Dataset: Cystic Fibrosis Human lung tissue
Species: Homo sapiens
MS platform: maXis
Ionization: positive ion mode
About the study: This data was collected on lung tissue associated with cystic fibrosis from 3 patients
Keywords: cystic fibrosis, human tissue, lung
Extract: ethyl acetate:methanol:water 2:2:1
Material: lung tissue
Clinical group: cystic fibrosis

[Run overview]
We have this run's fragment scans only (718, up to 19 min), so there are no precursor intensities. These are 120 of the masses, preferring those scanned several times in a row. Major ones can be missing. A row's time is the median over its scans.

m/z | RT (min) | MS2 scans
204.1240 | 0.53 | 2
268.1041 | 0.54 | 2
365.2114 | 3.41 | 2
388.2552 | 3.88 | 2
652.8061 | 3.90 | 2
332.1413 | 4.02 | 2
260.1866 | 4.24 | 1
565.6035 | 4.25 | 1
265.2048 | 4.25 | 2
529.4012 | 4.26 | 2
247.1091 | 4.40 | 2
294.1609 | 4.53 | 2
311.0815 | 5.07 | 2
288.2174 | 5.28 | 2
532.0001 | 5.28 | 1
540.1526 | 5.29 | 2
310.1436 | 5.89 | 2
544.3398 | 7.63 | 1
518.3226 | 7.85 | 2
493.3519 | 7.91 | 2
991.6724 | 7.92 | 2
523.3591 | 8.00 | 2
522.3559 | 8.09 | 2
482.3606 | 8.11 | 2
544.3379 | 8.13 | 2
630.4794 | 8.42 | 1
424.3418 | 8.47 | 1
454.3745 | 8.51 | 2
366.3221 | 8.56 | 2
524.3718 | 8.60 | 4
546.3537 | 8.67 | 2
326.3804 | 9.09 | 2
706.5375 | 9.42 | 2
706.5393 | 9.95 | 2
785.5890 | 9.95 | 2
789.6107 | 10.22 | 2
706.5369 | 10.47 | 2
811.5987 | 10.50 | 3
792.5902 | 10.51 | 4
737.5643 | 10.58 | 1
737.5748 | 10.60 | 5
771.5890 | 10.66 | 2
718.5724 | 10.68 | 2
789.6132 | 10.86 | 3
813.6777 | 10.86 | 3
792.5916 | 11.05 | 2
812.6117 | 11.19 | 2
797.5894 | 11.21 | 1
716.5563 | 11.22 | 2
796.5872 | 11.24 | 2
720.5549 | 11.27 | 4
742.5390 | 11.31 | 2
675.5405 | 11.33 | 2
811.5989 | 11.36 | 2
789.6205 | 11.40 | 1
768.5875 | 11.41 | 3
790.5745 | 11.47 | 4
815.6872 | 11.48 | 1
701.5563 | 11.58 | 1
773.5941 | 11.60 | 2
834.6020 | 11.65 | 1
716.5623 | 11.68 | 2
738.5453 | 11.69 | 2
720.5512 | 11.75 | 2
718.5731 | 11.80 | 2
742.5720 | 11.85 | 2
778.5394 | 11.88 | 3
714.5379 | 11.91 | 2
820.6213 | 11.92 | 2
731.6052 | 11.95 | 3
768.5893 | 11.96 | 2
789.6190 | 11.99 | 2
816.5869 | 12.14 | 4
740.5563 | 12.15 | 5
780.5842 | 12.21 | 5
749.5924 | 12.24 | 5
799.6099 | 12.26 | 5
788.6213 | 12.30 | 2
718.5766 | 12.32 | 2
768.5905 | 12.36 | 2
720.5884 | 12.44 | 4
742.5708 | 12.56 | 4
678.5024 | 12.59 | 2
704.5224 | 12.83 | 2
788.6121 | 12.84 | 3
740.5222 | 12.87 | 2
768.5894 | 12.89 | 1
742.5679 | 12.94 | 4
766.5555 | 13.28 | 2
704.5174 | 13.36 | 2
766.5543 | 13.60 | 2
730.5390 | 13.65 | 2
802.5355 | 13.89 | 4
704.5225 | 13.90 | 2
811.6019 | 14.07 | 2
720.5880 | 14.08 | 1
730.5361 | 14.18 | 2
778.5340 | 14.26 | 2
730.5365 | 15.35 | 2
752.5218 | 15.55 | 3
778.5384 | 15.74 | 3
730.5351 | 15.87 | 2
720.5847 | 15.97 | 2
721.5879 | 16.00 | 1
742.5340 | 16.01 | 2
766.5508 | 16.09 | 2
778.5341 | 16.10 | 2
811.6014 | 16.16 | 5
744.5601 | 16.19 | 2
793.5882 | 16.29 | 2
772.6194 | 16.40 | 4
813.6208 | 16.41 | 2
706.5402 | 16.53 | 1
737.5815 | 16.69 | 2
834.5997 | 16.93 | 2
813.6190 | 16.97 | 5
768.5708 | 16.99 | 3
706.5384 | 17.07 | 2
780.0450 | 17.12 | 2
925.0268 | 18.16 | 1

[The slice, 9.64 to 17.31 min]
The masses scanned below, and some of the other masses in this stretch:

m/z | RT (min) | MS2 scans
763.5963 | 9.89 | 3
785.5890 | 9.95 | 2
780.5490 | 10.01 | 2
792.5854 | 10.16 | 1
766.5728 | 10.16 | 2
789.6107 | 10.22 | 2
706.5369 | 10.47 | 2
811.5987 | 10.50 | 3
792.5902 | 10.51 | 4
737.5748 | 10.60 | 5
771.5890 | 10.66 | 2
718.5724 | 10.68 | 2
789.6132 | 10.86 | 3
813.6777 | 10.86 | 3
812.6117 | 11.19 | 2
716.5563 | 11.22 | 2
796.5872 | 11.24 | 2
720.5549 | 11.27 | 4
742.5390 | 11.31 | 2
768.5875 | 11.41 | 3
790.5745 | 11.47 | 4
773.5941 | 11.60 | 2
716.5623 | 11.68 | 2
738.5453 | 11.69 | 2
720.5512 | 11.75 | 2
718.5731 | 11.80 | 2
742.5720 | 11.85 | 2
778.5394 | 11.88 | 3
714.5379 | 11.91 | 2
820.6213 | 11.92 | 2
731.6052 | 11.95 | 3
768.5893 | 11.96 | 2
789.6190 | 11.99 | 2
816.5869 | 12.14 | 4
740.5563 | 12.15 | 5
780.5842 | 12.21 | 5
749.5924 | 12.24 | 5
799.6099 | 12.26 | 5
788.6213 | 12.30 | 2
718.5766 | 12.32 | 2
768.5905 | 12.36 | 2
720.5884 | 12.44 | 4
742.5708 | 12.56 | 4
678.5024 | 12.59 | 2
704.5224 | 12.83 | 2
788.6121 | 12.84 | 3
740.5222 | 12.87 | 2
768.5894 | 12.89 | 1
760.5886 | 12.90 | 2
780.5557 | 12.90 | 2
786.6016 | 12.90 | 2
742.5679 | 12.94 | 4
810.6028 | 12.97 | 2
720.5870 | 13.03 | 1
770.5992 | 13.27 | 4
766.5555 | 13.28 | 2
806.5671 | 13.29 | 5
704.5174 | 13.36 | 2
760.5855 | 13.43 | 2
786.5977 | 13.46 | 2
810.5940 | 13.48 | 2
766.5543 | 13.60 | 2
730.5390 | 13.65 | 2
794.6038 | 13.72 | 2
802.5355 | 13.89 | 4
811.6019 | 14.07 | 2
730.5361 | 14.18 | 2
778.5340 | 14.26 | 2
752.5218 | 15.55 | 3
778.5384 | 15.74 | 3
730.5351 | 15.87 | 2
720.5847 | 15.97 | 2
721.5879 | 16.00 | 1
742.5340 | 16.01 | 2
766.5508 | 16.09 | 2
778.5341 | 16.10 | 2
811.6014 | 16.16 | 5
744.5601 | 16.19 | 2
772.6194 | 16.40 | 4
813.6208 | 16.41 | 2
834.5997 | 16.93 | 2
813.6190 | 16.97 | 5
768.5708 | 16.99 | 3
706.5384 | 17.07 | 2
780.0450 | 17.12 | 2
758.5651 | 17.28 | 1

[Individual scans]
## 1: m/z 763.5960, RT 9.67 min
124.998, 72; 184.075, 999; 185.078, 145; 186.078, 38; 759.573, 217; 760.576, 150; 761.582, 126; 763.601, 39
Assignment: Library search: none. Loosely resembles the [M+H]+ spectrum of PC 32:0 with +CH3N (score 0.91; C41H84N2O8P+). No confident formula.

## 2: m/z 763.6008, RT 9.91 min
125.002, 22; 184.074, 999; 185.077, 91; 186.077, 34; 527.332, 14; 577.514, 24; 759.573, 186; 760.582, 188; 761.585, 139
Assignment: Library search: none. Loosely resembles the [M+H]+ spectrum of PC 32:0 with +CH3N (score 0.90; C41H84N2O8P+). No confident formula.

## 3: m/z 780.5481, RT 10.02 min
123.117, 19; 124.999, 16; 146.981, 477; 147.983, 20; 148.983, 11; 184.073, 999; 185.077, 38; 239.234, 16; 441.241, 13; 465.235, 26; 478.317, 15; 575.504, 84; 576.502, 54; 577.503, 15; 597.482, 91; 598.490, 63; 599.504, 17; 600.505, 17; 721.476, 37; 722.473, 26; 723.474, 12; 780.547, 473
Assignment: Ion formula probably C42H80NNaO8P+.

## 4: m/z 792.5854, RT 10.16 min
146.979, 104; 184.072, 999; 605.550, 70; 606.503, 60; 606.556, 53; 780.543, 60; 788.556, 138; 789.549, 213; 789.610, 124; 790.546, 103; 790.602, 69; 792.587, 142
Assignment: Ion formula probably C46H83NO7P+. This scan alone may not settle the call.

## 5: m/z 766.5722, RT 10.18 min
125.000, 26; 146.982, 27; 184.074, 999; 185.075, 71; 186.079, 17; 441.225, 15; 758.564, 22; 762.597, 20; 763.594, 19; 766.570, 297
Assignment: Composition C44H81NO7P+; not identified further. Likely class: Glycerophospholipids. This scan alone may not settle the call.

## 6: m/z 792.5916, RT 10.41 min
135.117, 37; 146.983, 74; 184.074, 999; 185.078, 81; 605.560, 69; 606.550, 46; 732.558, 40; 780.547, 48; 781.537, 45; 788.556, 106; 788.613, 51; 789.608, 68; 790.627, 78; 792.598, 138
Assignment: C46H83NO7P+; most likely C46H82NO7P as [M+H]+. No structure assigned. Likely class: Glycerophospholipids. This scan alone may not settle the call.

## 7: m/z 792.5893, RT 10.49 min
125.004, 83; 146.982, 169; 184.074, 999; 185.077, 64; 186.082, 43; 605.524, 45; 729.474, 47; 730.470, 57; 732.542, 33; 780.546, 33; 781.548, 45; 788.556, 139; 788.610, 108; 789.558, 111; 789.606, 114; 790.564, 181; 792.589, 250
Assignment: Likely the lipid PC O-38:6 (C46H82NO7P, [M+H]+).

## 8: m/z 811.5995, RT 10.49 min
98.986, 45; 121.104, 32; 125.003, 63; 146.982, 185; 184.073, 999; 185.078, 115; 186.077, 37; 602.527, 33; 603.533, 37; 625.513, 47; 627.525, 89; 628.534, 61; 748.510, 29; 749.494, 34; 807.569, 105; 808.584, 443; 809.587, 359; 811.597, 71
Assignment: Ion formula probably C46H85NO8P+. What was isolated is the M+1 isotope of that ion.

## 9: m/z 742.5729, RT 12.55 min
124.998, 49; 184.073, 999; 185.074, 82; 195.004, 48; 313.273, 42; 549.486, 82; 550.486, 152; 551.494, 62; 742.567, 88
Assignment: Composition C40H82NNaO7P+; not identified further. Likely class: Glycerophospholipids. This ion alone may not settle the call.

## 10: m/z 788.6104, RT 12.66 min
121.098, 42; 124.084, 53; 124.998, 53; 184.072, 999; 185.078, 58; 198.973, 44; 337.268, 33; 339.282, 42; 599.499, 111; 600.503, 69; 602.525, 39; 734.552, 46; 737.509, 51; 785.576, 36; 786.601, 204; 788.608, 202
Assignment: C44H87NO8P+; most likely C44H86NO8P as [M+H]+. No structure assigned. Likely class: Glycerophospholipids.

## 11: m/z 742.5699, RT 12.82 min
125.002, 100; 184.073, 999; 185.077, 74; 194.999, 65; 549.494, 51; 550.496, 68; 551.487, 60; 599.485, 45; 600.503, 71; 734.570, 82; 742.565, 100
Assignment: C42H81NO7P+; most likely C42H80NO7P as [M+H]+. No structure assigned. Likely class: Glycerophospholipids.

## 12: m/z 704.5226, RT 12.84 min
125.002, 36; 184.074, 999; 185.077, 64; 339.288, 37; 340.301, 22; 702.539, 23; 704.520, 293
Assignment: Lipid: PC 30:1 (C38H74NO8P, [M+H]+).

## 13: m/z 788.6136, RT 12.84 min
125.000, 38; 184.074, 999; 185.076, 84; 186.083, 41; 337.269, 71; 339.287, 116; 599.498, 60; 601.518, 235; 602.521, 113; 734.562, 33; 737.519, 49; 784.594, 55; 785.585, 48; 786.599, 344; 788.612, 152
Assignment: Lipid: PC 36:1 (C44H86NO8P, [M+H]+). Only the total of carbons and double bonds is known.

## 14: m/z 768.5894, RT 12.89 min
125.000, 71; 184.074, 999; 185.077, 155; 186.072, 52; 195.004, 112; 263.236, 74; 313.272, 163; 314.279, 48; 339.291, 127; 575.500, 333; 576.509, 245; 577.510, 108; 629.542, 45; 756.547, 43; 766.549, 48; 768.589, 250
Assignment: ether phosphatidylcholine; PC O-36:4; C44H82NO7P; [M+H]+.

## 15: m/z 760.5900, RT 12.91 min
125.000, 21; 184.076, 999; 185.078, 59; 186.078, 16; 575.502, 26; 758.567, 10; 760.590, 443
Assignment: C42H83NO8P+; most likely C42H82NO8P as [M+H]+. No structure assigned. Likely class: Glycerophospholipids.

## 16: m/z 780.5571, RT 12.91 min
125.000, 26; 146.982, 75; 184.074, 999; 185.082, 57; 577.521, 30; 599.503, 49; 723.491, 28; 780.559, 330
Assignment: C44H79NO8P+; most likely C44H78NO8P as [M+H]+. No structure assigned.

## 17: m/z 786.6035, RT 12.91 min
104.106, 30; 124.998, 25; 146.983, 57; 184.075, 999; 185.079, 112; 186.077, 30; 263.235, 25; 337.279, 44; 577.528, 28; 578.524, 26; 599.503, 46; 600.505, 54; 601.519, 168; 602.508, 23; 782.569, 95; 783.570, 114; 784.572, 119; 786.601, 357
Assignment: Composition C44H85NO8P+; not identified further. Likely class: Glycerophospholipids.

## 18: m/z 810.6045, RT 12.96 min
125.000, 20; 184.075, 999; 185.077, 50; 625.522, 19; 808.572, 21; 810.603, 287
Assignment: phosphatidylcholine; PC 38:4; C46H84NO8P; [M+H]+.

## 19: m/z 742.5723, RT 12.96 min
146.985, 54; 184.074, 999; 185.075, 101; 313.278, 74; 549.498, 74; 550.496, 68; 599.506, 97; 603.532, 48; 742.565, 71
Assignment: Composition C40H82NNaO7P+; not identified further. This ion alone may not settle the call.

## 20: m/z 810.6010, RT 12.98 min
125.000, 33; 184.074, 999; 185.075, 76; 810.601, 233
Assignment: C46H85NO8P+; most likely C46H84NO8P as [M+H]+. No structure assigned. Likely class: Glycerophospholipids.

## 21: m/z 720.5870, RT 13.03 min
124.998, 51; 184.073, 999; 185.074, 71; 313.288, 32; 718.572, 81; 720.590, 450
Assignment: ether phosphatidylcholine; PC O-32:0; C40H82NO7P; [M+H]+. Sum composition; the individual chains are not resolved.

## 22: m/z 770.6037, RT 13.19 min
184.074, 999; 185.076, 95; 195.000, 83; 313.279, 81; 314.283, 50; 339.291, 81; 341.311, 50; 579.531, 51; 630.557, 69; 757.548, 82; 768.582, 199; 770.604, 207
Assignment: Lipid: PC O-36:3 (C44H84NO7P, [M+H]+).

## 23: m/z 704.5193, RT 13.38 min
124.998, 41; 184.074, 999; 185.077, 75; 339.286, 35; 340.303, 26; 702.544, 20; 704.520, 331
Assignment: [M+H]+ of PC 30:1, C38H74NO8P (rule-based lipid annotation).

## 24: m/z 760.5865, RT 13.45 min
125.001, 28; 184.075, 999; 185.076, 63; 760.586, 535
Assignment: C42H83NO8P+; most likely C42H82NO8P as [M+H]+. No structure assigned. Likely class: Glycerophospholipids.

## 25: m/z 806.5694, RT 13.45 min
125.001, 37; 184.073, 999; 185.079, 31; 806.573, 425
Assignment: C46H81NO8P+; most likely C46H80NO8P as [M+H]+. No structure assigned. Likely class: Glycerophospholipids.

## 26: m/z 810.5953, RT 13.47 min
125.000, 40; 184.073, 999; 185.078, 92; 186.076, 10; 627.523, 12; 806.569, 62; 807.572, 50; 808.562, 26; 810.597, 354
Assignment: C46H85NO8P+; most likely C46H84NO8P as [M+H]+. No structure assigned. Likely class: Glycerophospholipids.

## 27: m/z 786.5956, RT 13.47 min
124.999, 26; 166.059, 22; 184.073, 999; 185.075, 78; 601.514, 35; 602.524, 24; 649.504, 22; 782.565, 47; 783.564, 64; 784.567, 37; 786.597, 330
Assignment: Composition C44H85NO8P+; not identified further.

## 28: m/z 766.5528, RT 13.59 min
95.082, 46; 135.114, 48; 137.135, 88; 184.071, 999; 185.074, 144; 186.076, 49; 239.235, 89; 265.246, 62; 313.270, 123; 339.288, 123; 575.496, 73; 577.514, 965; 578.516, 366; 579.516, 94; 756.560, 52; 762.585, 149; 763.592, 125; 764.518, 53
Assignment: Peaks explained: 339.288 C21H39O3+, 239.235 C16H31O+. Composition C40H81NO10P+; not identified further. Likely class: Glycerophospholipids.

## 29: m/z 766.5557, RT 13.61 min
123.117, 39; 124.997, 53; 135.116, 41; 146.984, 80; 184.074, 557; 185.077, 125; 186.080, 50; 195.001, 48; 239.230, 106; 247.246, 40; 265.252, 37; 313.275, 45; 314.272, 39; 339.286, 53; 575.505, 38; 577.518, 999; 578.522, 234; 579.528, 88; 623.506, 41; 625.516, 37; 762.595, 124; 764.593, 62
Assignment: Fragments: 577.518 C37H69O4+, 313.275 C19H37O3+, 146.984 C4H4O4P+, 135.116 C10H15+. Composition C40H81NO10P+; not identified further. Likely class: Glycerophospholipids.

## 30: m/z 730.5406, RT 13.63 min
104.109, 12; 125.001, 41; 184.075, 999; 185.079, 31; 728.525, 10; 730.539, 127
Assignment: Lipid: PC 32:2 (C40H76NO8P, [M+H]+).

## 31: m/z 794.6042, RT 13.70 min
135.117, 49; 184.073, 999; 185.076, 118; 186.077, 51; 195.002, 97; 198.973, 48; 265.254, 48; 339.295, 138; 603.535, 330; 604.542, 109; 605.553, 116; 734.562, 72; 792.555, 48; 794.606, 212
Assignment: Level 3: PC O-38:5 | C46H84NO7P | [M+H]+.

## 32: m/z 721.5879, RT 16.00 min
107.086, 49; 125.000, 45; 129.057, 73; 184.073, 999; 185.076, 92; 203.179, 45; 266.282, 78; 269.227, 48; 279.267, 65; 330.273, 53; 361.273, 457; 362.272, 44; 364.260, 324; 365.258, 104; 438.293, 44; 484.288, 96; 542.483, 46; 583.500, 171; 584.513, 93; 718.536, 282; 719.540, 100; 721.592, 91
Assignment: Likely the lipid PC O-32:0 (C40H82NO7P, [M+H]+). What was isolated is the M+1 isotope of that ion.

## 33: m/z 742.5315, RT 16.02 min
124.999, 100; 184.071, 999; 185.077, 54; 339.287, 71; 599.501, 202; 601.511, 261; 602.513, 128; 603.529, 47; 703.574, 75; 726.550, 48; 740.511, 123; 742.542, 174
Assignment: Composition C41H77NO8P+; not identified further.

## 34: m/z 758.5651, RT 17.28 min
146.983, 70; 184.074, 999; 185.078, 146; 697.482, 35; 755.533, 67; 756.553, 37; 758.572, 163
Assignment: Likely the lipid PC 34:2 (C42H80NO8P, [M+H]+). This scan alone may not settle the call.

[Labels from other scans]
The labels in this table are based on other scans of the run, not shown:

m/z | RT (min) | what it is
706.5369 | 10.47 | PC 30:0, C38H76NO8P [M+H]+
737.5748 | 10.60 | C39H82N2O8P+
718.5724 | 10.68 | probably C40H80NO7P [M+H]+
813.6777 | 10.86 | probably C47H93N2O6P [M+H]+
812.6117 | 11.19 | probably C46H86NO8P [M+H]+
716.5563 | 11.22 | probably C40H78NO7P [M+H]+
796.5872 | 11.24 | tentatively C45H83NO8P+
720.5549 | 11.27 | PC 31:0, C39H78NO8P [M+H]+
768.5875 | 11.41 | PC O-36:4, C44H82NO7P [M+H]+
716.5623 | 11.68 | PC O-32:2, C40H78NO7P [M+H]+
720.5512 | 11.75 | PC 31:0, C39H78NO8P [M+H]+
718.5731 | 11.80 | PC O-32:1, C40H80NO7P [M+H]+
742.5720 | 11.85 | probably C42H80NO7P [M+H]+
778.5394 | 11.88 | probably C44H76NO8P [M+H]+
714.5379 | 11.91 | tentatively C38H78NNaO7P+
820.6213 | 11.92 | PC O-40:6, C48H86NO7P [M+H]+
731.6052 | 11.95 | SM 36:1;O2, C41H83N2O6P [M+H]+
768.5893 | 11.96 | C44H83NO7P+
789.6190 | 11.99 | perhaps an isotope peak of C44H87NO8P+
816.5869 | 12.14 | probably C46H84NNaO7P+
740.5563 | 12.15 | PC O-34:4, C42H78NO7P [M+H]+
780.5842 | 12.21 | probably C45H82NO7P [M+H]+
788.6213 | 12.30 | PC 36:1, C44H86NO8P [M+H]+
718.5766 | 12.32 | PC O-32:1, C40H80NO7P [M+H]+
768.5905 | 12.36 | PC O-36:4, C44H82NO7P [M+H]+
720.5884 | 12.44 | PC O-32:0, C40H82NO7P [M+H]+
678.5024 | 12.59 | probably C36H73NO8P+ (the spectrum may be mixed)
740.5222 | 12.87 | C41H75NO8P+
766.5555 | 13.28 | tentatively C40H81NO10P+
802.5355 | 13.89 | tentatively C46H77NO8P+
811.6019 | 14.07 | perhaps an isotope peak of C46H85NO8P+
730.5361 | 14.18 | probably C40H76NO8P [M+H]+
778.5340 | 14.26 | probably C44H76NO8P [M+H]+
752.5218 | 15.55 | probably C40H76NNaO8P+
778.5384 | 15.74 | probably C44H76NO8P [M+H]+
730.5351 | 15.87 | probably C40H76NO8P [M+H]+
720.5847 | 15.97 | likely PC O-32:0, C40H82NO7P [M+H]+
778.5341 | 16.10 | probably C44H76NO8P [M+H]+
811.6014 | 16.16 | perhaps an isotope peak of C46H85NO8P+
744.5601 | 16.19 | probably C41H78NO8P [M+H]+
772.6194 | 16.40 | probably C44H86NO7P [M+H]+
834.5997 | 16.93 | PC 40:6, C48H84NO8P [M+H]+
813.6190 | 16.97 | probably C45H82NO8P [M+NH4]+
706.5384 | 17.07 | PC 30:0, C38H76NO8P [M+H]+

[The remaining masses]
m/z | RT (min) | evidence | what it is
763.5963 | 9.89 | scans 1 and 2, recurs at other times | unassigned (perhaps background, or a peak's tail)
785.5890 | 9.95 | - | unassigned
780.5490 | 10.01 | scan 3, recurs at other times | tentatively C42H80NNaO8P+ (perhaps background, or a peak's tail)
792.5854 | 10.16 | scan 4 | tentatively C46H83NO7P+
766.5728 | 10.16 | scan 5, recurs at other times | probably C44H81NO7P+ (perhaps background, or a peak's tail)
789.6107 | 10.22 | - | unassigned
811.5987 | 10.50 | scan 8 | perhaps an isotope peak of C46H85NO8P+
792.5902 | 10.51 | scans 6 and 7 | likely PC O-38:6, C46H82NO7P [M+H]+
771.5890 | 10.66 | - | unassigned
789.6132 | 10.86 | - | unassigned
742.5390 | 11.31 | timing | probably [M+Na]+ of the molecule that gives 720.5549 (PC 31:0)
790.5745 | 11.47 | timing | probably [M+Na]+ of the molecule that gives 768.5875 (PC O-36:4)
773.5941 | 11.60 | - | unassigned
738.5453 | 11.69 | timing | probably [M+Na]+ of the molecule that gives 716.5623 (PC O-32:2)
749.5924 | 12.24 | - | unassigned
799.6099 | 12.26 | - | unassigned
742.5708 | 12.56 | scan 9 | probably C40H82NNaO7P+
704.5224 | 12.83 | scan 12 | PC 30:1, C38H74NO8P [M+H]+
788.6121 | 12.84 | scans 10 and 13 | PC 36:1, C44H86NO8P [M+H]+
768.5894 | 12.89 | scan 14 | PC O-36:4, C44H82NO7P [M+H]+
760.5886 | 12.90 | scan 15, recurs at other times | probably C42H82NO8P [M+H]+ (perhaps background, or a peak's tail)
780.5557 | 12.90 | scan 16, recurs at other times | probably C44H78NO8P [M+H]+ (perhaps background, or a peak's tail)
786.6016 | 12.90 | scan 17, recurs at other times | C44H85NO8P+ (perhaps background, or a peak's tail)
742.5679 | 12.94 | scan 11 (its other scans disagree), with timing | probably C42H80NO7P [M+H]+, though it may just be [M+Na]+ of the molecule that gives 720.5870 (PC O-32:0)
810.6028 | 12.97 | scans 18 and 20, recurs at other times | PC 38:4, C46H84NO8P [M+H]+ (perhaps background, or a peak's tail)
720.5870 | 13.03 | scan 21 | PC O-32:0, C40H82NO7P [M+H]+
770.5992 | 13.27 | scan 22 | PC O-36:3, C44H84NO7P [M+H]+
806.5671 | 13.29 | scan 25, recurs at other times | probably C46H80NO8P [M+H]+ (perhaps background, or a peak's tail)
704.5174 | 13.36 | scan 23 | PC 30:1, C38H74NO8P [M+H]+
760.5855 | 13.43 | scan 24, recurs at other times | probably C42H82NO8P [M+H]+ (perhaps background, or a peak's tail)
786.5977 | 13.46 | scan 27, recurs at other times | C44H85NO8P+ (perhaps background, or a peak's tail)
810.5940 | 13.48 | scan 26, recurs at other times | probably C46H84NO8P [M+H]+ (perhaps background, or a peak's tail)
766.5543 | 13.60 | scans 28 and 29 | C40H81NO10P+
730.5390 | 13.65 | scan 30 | PC 32:2, C40H76NO8P [M+H]+
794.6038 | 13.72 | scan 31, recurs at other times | PC O-38:5, C46H84NO7P [M+H]+ (perhaps background, or a peak's tail)
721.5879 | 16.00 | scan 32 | perhaps an isotope peak of C40H83NO7P+
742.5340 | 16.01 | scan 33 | probably C41H77NO8P+
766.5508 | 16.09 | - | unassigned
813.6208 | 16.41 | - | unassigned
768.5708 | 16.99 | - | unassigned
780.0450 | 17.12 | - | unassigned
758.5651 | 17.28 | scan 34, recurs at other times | likely PC 34:2, C42H80NO8P [M+H]+ (perhaps background, or a peak's tail)

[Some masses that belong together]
- At 11.27 min, 2 masses probably come from one molecule, PC 31:0 (C39H78NO8P): 720.5549 [M+H]+ and 742.5390 [M+Na]+.
- At 11.41 min, 2 masses probably come from one molecule, PC O-36:4 (C44H82NO7P): 768.5875 [M+H]+ and 790.5745 [M+Na]+.
- At 11.68 min, 2 masses probably come from one molecule, PC O-32:2 (C40H78NO7P): 716.5623 [M+H]+ and 738.5453 [M+Na]+.